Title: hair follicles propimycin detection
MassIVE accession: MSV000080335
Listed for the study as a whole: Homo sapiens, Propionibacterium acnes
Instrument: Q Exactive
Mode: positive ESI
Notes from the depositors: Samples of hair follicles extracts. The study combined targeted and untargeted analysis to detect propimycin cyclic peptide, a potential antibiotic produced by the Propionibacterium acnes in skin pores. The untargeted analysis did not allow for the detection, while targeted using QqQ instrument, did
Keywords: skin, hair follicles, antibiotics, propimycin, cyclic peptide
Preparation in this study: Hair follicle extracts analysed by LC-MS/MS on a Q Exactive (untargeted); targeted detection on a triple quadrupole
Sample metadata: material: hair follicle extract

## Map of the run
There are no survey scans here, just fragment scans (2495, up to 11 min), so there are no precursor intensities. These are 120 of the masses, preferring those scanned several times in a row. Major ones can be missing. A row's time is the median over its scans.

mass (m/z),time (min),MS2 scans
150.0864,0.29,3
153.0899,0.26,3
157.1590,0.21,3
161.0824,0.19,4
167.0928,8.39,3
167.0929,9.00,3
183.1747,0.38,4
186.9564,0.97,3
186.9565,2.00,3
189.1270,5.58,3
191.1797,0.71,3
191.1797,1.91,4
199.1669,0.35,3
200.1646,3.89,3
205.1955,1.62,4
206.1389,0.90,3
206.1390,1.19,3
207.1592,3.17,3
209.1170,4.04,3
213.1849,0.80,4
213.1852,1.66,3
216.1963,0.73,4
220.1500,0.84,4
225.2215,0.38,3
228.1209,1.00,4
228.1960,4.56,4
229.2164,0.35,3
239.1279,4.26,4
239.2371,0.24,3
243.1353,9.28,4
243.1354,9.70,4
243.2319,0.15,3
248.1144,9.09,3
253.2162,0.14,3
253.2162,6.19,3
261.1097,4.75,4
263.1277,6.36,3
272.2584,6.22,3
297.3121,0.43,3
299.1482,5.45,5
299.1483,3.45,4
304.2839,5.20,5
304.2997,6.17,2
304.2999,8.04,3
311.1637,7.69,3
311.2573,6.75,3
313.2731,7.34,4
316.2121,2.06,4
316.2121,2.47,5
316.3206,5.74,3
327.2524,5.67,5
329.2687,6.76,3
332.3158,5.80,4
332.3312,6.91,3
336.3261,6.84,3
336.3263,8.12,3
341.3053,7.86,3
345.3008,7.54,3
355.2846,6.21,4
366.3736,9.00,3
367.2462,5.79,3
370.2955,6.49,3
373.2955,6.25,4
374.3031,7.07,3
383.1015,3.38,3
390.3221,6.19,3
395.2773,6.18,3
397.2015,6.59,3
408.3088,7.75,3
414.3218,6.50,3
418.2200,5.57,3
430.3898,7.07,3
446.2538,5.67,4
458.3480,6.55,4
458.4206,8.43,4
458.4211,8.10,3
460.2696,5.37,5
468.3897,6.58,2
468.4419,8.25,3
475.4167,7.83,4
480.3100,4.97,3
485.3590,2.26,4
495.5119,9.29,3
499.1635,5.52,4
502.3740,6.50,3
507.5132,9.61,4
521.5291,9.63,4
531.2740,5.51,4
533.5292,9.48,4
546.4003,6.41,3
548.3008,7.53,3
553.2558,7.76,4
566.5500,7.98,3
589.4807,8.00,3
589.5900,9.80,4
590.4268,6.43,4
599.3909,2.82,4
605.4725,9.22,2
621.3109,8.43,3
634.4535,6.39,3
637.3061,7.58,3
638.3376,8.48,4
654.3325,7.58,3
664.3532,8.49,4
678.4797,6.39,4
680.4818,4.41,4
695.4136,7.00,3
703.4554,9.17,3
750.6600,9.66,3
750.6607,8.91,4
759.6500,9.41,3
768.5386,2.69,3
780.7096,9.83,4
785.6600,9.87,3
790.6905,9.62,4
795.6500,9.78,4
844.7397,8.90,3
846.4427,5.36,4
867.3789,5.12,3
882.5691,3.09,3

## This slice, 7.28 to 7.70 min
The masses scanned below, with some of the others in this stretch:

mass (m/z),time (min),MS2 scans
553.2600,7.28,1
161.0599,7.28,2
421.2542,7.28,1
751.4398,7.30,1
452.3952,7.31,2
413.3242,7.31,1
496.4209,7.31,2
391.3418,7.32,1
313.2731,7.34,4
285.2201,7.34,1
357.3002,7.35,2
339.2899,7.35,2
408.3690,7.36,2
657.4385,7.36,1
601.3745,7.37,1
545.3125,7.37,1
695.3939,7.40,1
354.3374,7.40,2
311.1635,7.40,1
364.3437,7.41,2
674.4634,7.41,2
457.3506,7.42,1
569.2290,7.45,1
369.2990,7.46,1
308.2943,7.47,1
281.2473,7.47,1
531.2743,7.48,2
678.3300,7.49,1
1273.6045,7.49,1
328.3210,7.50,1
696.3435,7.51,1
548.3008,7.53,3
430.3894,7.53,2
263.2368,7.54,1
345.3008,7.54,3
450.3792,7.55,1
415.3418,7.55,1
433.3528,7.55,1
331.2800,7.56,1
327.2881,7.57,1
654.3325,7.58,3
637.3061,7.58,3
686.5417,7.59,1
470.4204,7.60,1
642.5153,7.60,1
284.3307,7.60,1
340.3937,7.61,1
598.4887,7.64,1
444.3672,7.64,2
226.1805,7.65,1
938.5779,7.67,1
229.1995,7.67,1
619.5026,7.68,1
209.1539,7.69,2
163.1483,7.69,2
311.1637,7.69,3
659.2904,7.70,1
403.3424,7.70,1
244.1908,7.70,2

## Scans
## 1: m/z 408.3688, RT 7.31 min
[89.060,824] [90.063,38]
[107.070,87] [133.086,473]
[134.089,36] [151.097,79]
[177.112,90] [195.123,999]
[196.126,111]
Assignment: Tentatively 2-[2-[2-(2-tetradecoxyethoxy)ethoxy]ethoxy]ethanol, CCCCCCCCCCCCCCOCCOCCOCCOCCO or a related isomer (C22H46O5, [M+NH4]+). Likely class: Organooxygen compounds.
Peak formulas, by exact mass:
- 107.070: C4H11O3+
- 151.097: C6H15O4+
- 195.123: C8H19O5+

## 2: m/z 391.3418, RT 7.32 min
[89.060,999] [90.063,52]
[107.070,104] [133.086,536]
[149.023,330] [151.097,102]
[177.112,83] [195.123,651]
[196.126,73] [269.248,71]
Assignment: Comes out with scan 1, and the two masses fit one molecule, C22H46O5, as [M+NH4]+ there and [M+H]+ here. [M+H]+ of C22H46O5; probably 2-[2-[2-(2-tetradecoxyethoxy)ethoxy]ethoxy]ethanol, CCCCCCCCCCCCCCOCCOCCOCCOCCO or a near isomer. Likely class: Organooxygen compounds.
Peak formulas, by exact mass:
- 107.070: C4H11O3+
- 151.097: C6H15O4+
- 195.123: C8H19O5+

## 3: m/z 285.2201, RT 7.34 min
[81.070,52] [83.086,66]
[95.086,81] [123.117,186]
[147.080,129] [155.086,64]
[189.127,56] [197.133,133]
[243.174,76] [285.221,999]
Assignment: Likely formula C20H28O ([M+H]+, ion C20H29O+). Likely class: Prenol lipids.
Ranked candidates for C20H28O [M+H]+:
- 7-Dehydroabietanone, CC(C)c1ccc2c(c1)C(=O)CC1C(C)(C)CCCC21C, p=0.49
- something else, p=0.51
Peak formulas, by exact mass:
- 81.070: C6H9+
- 83.086: C6H11+
- 95.086: C7H11+
- 147.080: C10H11O+
- 155.086: C12H11+
- 189.127: C13H17O+ loss of C7H12
- 197.133: C15H17+ loss of C5H12O
- 243.174: C17H23O+ loss of C3H6
- 285.221: C20H29O+ (precursor)

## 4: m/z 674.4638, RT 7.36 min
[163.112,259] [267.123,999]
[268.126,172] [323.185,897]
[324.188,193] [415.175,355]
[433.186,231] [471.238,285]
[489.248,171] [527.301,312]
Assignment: [M+NH4]+ of C39H60O8, probably CC(C)(C)c1cc(CCC(=O)OCC(CO)(CO)COC(=O)CCc2cc(C(C)(C)C)c(O)c(C(C)(C)C)c2)cc(C(C)(C)C)c1O. Likely class: Benzene and substituted derivatives.
Ranked candidates for C39H60O8 [M+NH4]+:
- CC(C)(C)c1cc(CCC(=O)OCC(CO)(CO)COC(=O)CCc2cc(C(C)(C)C)c(O)c(C(C)(C)C)c2)cc(C(C)(C)C)c1O, p=0.76
- something else, p=0.24
Peak formulas, by exact mass:
- 163.112: C11H15O+
- 267.123: C14H19O5+
- 323.185: C18H27O5+
- 433.186: C23H29O8+
- 489.248: C27H37O8+

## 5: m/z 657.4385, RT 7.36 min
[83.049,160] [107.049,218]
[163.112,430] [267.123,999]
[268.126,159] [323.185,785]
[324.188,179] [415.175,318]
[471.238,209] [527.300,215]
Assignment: Comes out with scan 4, and together they fit one molecule, C39H60O8, as [M+NH4]+ there and [M+H]+ here. Tentatively CC(C)(C)c1cc(CCC(=O)OCC(CO)(CO)COC(=O)CCc2cc(C(C)(C)C)c(O)c(C(C)(C)C)c2)cc(C(C)(C)C)c1O (C39H60O8, [M+H]+). Likely class: Benzene and substituted derivatives.
Ranked candidates for C39H60O8 [M+H]+:
- CC(C)(C)c1cc(CCC(=O)OCC(CO)(CO)COC(=O)CCc2cc(C(C)(C)C)c(O)c(C(C)(C)C)c2)cc(C(C)(C)C)c1O, p=0.63
- CC(C)(C)c1cc(CCC(=O)OCC(C)(COC(=O)CCc2cc(C(C)(C)C)c(O)c(C(C)(C)C)c2)C(O)O)cc(C(C)(C)C)c1O, p=0.07
- something else, p=0.30
Peak formulas, by exact mass:
- 83.049: C5H7O+
- 107.049: C7H7O+
- 163.112: C11H15O+
- 267.123: C14H19O5+
- 323.185: C18H27O5+
- 415.175: C23H27O7+
- 471.238: C27H35O7+
- 527.300: C31H43O7+

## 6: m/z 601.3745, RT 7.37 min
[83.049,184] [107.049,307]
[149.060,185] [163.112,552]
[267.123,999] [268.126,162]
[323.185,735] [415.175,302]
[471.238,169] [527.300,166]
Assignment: Ion formula probably C35H53O8+.
Ranked candidates for C35H52O8 [M+H]+:
- CC(C)(C)c1cc(CCC(=O)OCC(CO)(CO)COC(=O)CCc2cc(C(C)(C)C)c(O)c(C(C)(C)C)c2)ccc1O (in silico), p=0.16
- something else, p=0.84
Peak formulas, by exact mass:
- 83.049: C5H7O+
- 107.049: C7H7O+
- 149.060: C9H9O2+
- 163.112: C11H15O+
- 267.123: C14H19O5+
- 323.185: C18H27O5+
- 415.175: C23H27O7+
- 471.238: C27H35O7+
- 527.300: C31H43O7+ loss of C4H10O

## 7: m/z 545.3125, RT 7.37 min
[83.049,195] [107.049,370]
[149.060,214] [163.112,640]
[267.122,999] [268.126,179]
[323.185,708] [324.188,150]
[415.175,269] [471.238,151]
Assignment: [M+H]+ of C31H44O8, probably CC(C)(C)c1cc(CCC(=O)OCC(CO)(CO)COC(=O)CCc2ccc(O)c(C(C)(C)C)c2)ccc1O. Likely class: Benzene and substituted derivatives.
Ranked candidates for C31H44O8 [M+H]+:
- CC(C)(C)c1cc(CCC(=O)OCC(CO)(CO)COC(=O)CCc2ccc(O)c(C(C)(C)C)c2)ccc1O, p=0.71
- something else, p=0.29
Peak formulas, by exact mass:
- 83.049: C5H7O+
- 107.049: C7H7O+ hydroxybenzyl
- 149.060: C9H9O2+
- 163.112: C11H15O+
- 267.122: C14H19O5+
- 323.185: C18H27O5+
- 415.175: C23H27O7+
- 471.238: C27H35O7+ loss of C4H10O

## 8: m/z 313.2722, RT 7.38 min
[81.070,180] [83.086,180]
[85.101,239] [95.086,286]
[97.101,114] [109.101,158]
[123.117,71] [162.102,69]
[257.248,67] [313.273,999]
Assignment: A weak lead: MG 16:0, C19H38O4, [M+H-H2O]+.
Peak formulas, by exact mass:
- 81.070: C6H9+
- 83.086: C6H11+
- 85.101: C6H13+
- 95.086: C7H11+
- 97.101: C7H13+
- 109.101: C8H13+
- 257.248: C16H33O2+ loss of C3H4O
- 313.273: C19H37O3+ (precursor)

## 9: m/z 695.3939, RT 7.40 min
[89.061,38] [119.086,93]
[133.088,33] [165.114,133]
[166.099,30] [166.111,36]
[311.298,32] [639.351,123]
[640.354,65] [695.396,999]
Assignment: Elutes with scan 4, and together they fit one molecule, C39H60O8, as [M+NH4]+ there and [M+K]+ here. That would make the ion C39H60KO8+.

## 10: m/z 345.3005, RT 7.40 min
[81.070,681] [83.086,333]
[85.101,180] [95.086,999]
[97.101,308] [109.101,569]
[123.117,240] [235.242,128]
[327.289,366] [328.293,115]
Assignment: Likely formula C20H40O4 ([M+H]+, ion C20H41O4+). Likely class: Glycerolipids.
Peak formulas, by exact mass:
- 81.070: C6H9+
- 83.086: C6H11+
- 85.101: C6H13+
- 95.086: C7H11+
- 97.101: C7H13+
- 109.101: C8H13+
- 235.242: C17H31+
- 327.289: C20H39O3+ loss of H2O

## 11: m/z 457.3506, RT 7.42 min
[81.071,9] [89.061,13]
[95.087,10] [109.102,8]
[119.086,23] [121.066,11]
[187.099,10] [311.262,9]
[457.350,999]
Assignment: Ion formula probably C24H50NaO6+. Another ion of the same compound would help confirm this.
Peak formulas, by exact mass:
- 81.071: C6H9+
- 95.087: C7H11+
- 119.086: C9H11+
- 457.350: C24H50NaO6+ (precursor)

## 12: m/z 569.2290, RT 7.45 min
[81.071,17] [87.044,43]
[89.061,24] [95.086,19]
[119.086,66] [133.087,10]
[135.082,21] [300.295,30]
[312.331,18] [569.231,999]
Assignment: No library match. No confident formula. Low-mass fragments fit 119.086 C9H11+, 95.086 C7H11+, 87.044 C4H7O2+, 81.071 C6H9+.

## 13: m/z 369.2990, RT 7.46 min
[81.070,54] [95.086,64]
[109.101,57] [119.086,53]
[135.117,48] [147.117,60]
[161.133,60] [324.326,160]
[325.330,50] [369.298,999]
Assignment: Ion formula probably C20H42NaO4+. Another ion of the same compound would help confirm this.
Peak formulas, by exact mass:
- 81.070: C6H9+
- 95.086: C7H11+
- 109.101: C8H13+
- 119.086: C9H11+
- 147.117: C11H15+
- 161.133: C12H17+
- 369.298: C20H42NaO4+ (precursor)

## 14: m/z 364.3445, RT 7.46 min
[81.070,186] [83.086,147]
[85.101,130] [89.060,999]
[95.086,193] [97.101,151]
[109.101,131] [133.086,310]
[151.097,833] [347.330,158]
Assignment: Likely formula C20H42O4 ([M+NH4]+, ion C20H46NO4+).
Ranked candidates for C20H42O4 [M+NH4]+:
- 2-[2-(2-tetradecoxyethoxy)ethoxy]ethanol, CCCCCCCCCCCCCCOCCOCCOCCO, p=0.44
- 2-[2-(2-tetradecan-2-yloxyethoxy)ethoxy]ethanol, CCCCCCCCCCCCC(C)OCCOCCOCCO, p=0.06
- something else, p=0.50
Peak formulas, by exact mass:
- 81.070: C6H9+
- 83.086: C6H11+
- 85.101: C6H13+
- 95.086: C7H11+
- 97.101: C7H13+
- 109.101: C8H13+
- 151.097: C6H15O4+

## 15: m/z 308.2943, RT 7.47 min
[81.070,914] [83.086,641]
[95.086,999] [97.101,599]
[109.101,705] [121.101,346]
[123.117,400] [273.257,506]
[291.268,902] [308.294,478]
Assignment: Likely formula C20H37NO ([M+H]+, ion C20H38NO+).
Peak formulas, by exact mass:
- 81.070: C6H9+
- 83.086: C6H11+
- 95.086: C7H11+
- 97.101: C7H13+
- 109.101: C8H13+
- 273.257: C20H33+ loss of H2O + NH3
- 291.268: C20H35O+ loss of NH3
- 308.294: C20H38NO+ (precursor)

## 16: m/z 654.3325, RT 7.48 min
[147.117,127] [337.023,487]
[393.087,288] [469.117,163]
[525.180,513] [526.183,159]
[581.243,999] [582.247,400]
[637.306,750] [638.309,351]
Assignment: Tentatively CC(C)(C)c1ccc(OP2(=O)OCC3(CO2)COP(=O)(Oc2ccc(C(C)(C)C)cc2C(C)(C)C)OC3)c(C(C)(C)C)c1 (C33H50O8P2, [M+NH4]+).
Ranked candidates for C33H50O8P2 [M+NH4]+:
- CC(C)(C)c1ccc(OP2(=O)OCC3(CO2)COP(=O)(Oc2ccc(C(C)(C)C)cc2C(C)(C)C)OC3)c(C(C)(C)C)c1, p=0.64
- something else, p=0.36
Peak formulas, by exact mass:
- 147.117: C11H15+
- 337.023: C11H15O8P2+
- 393.087: C15H23O8P2+
- 469.117: C21H27O8P2+
- 525.180: C25H35O8P2+
- 581.243: C29H43O8P2+ loss of C4H11N
- 637.306: C33H51O8P2+ loss of NH3

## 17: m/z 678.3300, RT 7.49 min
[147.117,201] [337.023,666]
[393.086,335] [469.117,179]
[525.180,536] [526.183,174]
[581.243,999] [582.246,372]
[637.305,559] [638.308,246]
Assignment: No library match. No confident formula. Low-mass fragments fit 147.117 C11H15+.

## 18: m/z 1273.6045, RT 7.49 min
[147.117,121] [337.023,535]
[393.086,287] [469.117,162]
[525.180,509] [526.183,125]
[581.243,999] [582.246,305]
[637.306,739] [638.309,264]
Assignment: Possibly a dimer of the ion at 637.306. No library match. No confident formula. Low-mass fragments fit 147.117 C11H15+.

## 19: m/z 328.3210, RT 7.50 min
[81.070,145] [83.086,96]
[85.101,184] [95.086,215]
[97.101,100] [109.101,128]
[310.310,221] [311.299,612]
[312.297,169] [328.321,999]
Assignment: The ion is C20H42NO2+. Likely class: Organonitrogen compounds.
Peak formulas, by exact mass:
- 81.070: C6H9+
- 83.086: C6H11+
- 85.101: C6H13+
- 95.086: C7H11+
- 97.101: C7H13+
- 109.101: C8H13+
- 310.310: C20H40NO+ loss of H2O
- 328.321: C20H42NO2+ (precursor)

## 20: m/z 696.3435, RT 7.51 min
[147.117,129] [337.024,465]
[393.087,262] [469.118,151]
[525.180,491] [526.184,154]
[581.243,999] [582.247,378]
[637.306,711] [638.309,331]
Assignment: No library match. No confident formula. Low-mass fragments fit 147.117 C11H15+.

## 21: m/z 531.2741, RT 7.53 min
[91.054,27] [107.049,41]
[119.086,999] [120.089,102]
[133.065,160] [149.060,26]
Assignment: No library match. Ranked ion formulas (unconfirmed): C25H43N2O8S+ 0.27. Low-mass fragments fit 119.086 C9H11+.

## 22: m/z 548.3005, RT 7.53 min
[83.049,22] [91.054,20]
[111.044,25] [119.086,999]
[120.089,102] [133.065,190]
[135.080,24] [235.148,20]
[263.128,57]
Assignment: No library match. No confident formula. Low-mass fragments fit 119.086 C9H11+.

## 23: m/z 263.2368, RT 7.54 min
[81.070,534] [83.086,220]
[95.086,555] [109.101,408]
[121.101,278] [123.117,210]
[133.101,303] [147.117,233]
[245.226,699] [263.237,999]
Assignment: Likely formula C18H32O2 ([M+H-H2O]+, ion C18H31O+). Likely class: Fatty Acyls.
Peak formulas, by exact mass:
- 81.070: C6H9+
- 83.086: C6H11+
- 95.086: C7H11+
- 109.101: C8H13+
- 133.101: C10H13+
- 147.117: C11H15+
- 245.226: C18H29+ loss of H2O
- 263.237: C18H31O+ (precursor)

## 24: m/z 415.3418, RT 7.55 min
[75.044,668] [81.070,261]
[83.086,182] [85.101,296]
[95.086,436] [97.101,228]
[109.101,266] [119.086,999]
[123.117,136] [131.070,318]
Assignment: Likely formula C24H46O5 ([M+H]+, ion C24H47O5+).
Peak formulas, by exact mass:
- 75.044: C3H7O2+
- 81.070: C6H9+
- 83.086: C6H11+
- 85.101: C6H13+
- 95.086: C7H11+
- 97.101: C7H13+
- 109.101: C8H13+
- 119.086: C9H11+
- 131.070: C6H11O3+

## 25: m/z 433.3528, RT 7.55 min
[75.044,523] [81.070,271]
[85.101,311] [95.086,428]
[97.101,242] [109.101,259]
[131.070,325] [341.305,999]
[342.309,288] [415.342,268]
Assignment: Tentatively 3-(2,3-Dihydroxypropoxy)-2-hydroxypropyl stearate, CCCCCCCCCCCCCCCCCC(=O)OCC(O)COCC(O)CO or a related isomer (C24H48O6, [M+H]+). Likely class: Glycerolipids.
Peak formulas, by exact mass:
- 75.044: C3H7O2+
- 81.070: C6H9+
- 85.101: C6H13+
- 95.086: C7H11+
- 97.101: C7H13+
- 109.101: C8H13+
- 131.070: C6H11O3+
- 341.305: C21H41O3+ loss of C3H8O3
- 415.342: C24H47O5+ loss of H2O

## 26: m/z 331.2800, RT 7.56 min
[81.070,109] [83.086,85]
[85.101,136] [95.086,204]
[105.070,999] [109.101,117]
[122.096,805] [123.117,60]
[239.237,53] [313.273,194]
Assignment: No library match. No confident formula. Low-mass fragments fit 122.096 C8H12N+, 109.101 C8H13+, 105.070 C8H9+, 95.086 C7H11+, 85.101 C6H13+, 83.086 C6H11+, 81.070 C6H9+.

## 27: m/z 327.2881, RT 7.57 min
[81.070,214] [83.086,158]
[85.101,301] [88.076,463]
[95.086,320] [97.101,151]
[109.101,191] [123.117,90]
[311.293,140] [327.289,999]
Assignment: The ion is C20H39O3+.
Peak formulas, by exact mass:
- 81.070: C6H9+
- 83.086: C6H11+
- 85.101: C6H13+
- 95.086: C7H11+
- 97.101: C7H13+
- 109.101: C8H13+
- 327.289: C20H39O3+ (precursor)

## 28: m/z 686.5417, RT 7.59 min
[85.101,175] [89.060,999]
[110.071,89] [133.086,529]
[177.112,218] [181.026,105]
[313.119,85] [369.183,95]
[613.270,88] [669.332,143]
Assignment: Tentatively CCCCCCCCCCCCCCCOCCOCCOCCOCCOCCOCCOCCOCCOCCOCCO or a related isomer (C35H72O11, [M+NH4]+). Likely class: Organooxygen compounds.
Peak formulas, by exact mass:
- 85.101: C6H13+
- 89.060: C4H9O2+
- 133.086: C6H13O3+
- 177.112: C8H17O4+

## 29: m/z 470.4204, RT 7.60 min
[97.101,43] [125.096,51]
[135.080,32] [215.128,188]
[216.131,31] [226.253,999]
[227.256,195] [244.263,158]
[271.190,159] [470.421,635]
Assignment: Likely formula C28H55NO4 ([M+H]+, ion C28H56NO4+). Likely class: Fatty Acyls.
Peak formulas, by exact mass:
- 97.101: C7H13+
- 125.096: C8H13O+
- 215.128: C11H19O4+
- 226.253: C15H32N+
- 244.263: C15H34NO+
- 271.190: C15H27O4+
- 470.421: C28H56NO4+ (precursor)

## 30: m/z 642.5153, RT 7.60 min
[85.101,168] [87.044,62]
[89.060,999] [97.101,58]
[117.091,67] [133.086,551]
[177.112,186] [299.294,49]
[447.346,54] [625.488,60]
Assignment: Tentatively CCCCCCCCCCCCCCCOCCOCCOCCOCCOCCOCCOCCOCCOCCO or a related isomer (C33H68O10, [M+NH4]+). Likely class: Organooxygen compounds.
Peak formulas, by exact mass:
- 85.101: C6H13+
- 87.044: C4H7O2+
- 89.060: C4H9O2+
- 97.101: C7H13+
- 117.091: C6H13O2+
- 133.086: C6H13O3+
- 177.112: C8H17O4+
- 299.294: C19H39O2+
- 625.488: C33H69O10+ loss of NH3

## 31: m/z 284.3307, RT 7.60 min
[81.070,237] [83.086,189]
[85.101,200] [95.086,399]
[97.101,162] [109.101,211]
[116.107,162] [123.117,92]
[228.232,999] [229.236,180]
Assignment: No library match. No confident formula. Low-mass fragments fit 85.101 C6H13+, 83.086 C6H11+, 81.070 C6H9+.

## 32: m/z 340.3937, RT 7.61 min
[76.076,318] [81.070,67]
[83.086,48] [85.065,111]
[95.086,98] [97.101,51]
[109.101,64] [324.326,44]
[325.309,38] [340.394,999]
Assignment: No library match. No confident formula. Low-mass fragments fit 109.101 C8H13+, 97.101 C7H13+, 95.086 C7H11+, 85.065 C5H9O+, 83.086 C6H11+, 81.070 C6H9+, 76.076 C3H10NO+.

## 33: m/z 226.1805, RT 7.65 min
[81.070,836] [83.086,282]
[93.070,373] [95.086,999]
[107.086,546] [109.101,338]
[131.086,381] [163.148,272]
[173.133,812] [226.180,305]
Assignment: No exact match. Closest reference: Brassylic acid, O=C(O)CCCCCCCCCCCC(=O)O ([M+H-H2O]+ 227.1642), shifted by -0.9840 (+HN -O). Ion formula C13H24NO2+. Most simply O replaced by NH (such as acid to amide), position undetermined. Treat the relationship as a lead only.
Peak formulas, by exact mass:
- 81.070: C6H9+
- 83.086: C6H11+
- 93.070: C7H9+
- 95.086: C7H11+
- 107.086: C8H11+
- 109.101: C8H13+
- 131.086: C10H11+
- 163.148: C12H19+ loss of CH5NO2
- 173.133: C13H17+ loss of 2 H2O + NH3
- 226.180: C13H24NO2+ (precursor)

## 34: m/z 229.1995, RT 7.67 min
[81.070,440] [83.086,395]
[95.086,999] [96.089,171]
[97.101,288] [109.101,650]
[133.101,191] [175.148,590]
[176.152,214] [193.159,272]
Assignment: The ion is C13H26NO2+. Likely class: Fatty Acyls. The selected precursor is its M+1 isotope peak.

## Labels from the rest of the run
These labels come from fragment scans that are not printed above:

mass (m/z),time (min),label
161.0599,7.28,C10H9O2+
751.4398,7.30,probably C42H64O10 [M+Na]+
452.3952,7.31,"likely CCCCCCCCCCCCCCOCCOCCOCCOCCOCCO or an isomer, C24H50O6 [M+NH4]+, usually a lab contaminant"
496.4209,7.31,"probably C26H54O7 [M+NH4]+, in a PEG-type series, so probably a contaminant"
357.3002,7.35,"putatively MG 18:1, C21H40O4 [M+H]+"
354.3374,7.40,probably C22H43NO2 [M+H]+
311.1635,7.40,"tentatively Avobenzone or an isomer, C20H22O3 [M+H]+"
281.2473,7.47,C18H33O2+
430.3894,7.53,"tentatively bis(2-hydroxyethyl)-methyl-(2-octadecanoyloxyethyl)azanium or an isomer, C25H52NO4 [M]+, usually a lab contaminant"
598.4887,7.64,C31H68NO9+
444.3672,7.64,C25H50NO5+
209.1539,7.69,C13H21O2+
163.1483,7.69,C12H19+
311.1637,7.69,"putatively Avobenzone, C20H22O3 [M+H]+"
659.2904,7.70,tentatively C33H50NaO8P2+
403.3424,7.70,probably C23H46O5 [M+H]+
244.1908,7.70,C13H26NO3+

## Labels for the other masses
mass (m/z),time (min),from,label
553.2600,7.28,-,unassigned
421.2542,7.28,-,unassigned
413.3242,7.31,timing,"probably [M+Na]+ of the molecule that gives 391.3418 (C22H46O5), usually a lab contaminant"
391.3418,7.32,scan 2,"likely 2-[2-[2-(2-tetradecoxyethoxy)ethoxy]ethoxy]ethanol or an isomer, C22H46O5 [M+H]+, usually a lab contaminant"
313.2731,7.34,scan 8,"tentatively MG 16:0, C19H38O4 [M+H-H2O]+"
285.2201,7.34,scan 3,probably C20H28O [M+H]+
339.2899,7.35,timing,probably [M+H-H2O]+ of the molecule that gives 357.3002 (putatively MG 18:1)
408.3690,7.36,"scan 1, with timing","probably [M+NH4]+ of the molecule that gives 391.3418 (C22H46O5), usually a lab contaminant"
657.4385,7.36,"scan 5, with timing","probably [M+H]+ of the molecule that gives 674.4634 (C39H60O8), usually a lab contaminant"
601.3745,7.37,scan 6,tentatively C35H53O8+
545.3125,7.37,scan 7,"likely CC(C)(C)c1cc(CCC(=O)OCC(CO)(CO)COC(=O)CCc2ccc(O)c(C(C)(C)C)c2)ccc1O, C31H44O8 [M+H]+, usually a lab contaminant"
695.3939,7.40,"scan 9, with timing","probably [M+K]+ of the molecule that gives 674.4634 (C39H60O8), usually a lab contaminant"
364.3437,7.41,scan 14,"probably C20H42O4 [M+NH4]+, in a PEG-type series, so probably a contaminant"
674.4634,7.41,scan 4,"likely CC(C)(C)c1cc(CCC(=O)OCC(CO)(CO)COC(=O)CCc2cc(C(C)(C)C)c(O)c(C(C)(C)C)c2)cc(C(C)(C)C)c1O, C39H60O8 [M+NH4]+, usually a lab contaminant"
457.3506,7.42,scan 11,tentatively C24H50NaO6+
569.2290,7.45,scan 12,unassigned
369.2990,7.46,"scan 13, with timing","probably [M+Na]+ of the molecule that gives 364.3437 (C20H42O4), in a PEG-type series, so probably a contaminant"
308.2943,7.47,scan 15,probably C20H37NO [M+H]+
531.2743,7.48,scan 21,unassigned
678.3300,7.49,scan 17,unassigned
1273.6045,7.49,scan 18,unassigned
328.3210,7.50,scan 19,C20H42NO2+
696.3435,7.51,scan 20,unassigned
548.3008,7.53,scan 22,unassigned
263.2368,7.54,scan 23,probably C18H32O2 [M+H-H2O]+
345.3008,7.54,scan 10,probably C20H40O4 [M+H]+
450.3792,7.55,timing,"probably [M+NH4]+ of the molecule that gives 433.3528 (C24H48O6), usually a lab contaminant"
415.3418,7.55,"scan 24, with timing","probably [M+H-H2O]+ of the molecule that gives 433.3528 (C24H48O6), usually a lab contaminant"
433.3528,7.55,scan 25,"tentatively 3-(2,3-Dihydroxypropoxy)-2-hydroxypropyl stearate or an isomer, C24H48O6 [M+H]+, usually a lab contaminant"
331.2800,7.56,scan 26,unassigned
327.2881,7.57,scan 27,C20H39O3+
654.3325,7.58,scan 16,"tentatively CC(C)(C)c1ccc(OP2(=O)OCC3(CO2)COP(=O)(Oc2ccc(C(C)(C)C)cc2C(C)(C)C)OC3)c(C(C)(C)C)c1, C33H50O8P2 [M+NH4]+, usually a lab contaminant"
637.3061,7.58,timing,"probably [M+H]+ of the molecule that gives 654.3325 (C33H50O8P2), usually a lab contaminant"
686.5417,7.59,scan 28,"tentatively CCCCCCCCCCCCCCCOCCOCCOCCOCCOCCOCCOCCOCCOCCOCCO or an isomer, C35H72O11 [M+NH4]+, usually a lab contaminant"
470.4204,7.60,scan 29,probably C28H55NO4 [M+H]+
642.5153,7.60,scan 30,"tentatively CCCCCCCCCCCCCCCOCCOCCOCCOCCOCCOCCOCCOCCOCCO or an isomer, C33H68O10 [M+NH4]+, usually a lab contaminant"
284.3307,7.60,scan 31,unassigned
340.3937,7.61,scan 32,unassigned
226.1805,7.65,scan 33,C13H24NO2+
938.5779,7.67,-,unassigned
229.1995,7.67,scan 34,perhaps an isotope peak of C13H26NO2+
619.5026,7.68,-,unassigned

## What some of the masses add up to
- At 7.32 min, 3 masses probably come from one molecule, likely 2-[2-[2-(2-tetradecoxyethoxy)ethoxy]ethoxy]ethanol or an isomer (C22H46O5), usually a lab contaminant: 391.3418 [M+H]+, 413.3242 [M+Na]+ and 408.3690 [M+NH4]+.
- At 7.35 min, 2 masses probably come from one molecule, putatively MG 18:1 (C21H40O4): 357.3002 [M+H]+ and 339.2899 [M+H-H2O]+.
- At 7.41 min, 2 masses probably come from one molecule, C20H42O4, in a PEG-type series, so probably a contaminant: 364.3437 [M+NH4]+ and 369.2990 [M+Na]+.
- At 7.41 min, 3 masses probably come from one molecule, likely CC(C)(C)c1cc(CCC(=O)OCC(CO)(CO)COC(=O)CCc2cc(C(C)(C)C)c(O)c(C(C)(C)C)c2)cc(C(C)(C)C)c1O (C39H60O8), usually a lab contaminant: 674.4634 [M+NH4]+, 657.4385 [M+H]+ and 695.3939 [M+K]+.
- At 7.55 min, 3 masses probably come from one molecule, tentatively 3-(2,3-Dihydroxypropoxy)-2-hydroxypropyl stearate or an isomer (C24H48O6), usually a lab contaminant: 433.3528 [M+H]+, 450.3792 [M+NH4]+ and 415.3418 [M+H-H2O]+.
- At 7.58 min, 2 masses probably come from one molecule, tentatively CC(C)(C)c1ccc(OP2(=O)OCC3(CO2)COP(=O)(Oc2ccc(C(C)(C)C)cc2C(C)(C)C)OC3)c(C(C)(C)C)c1 (C33H50O8P2), usually a lab contaminant: 654.3325 [M+NH4]+ and 637.3061 [M+H]+.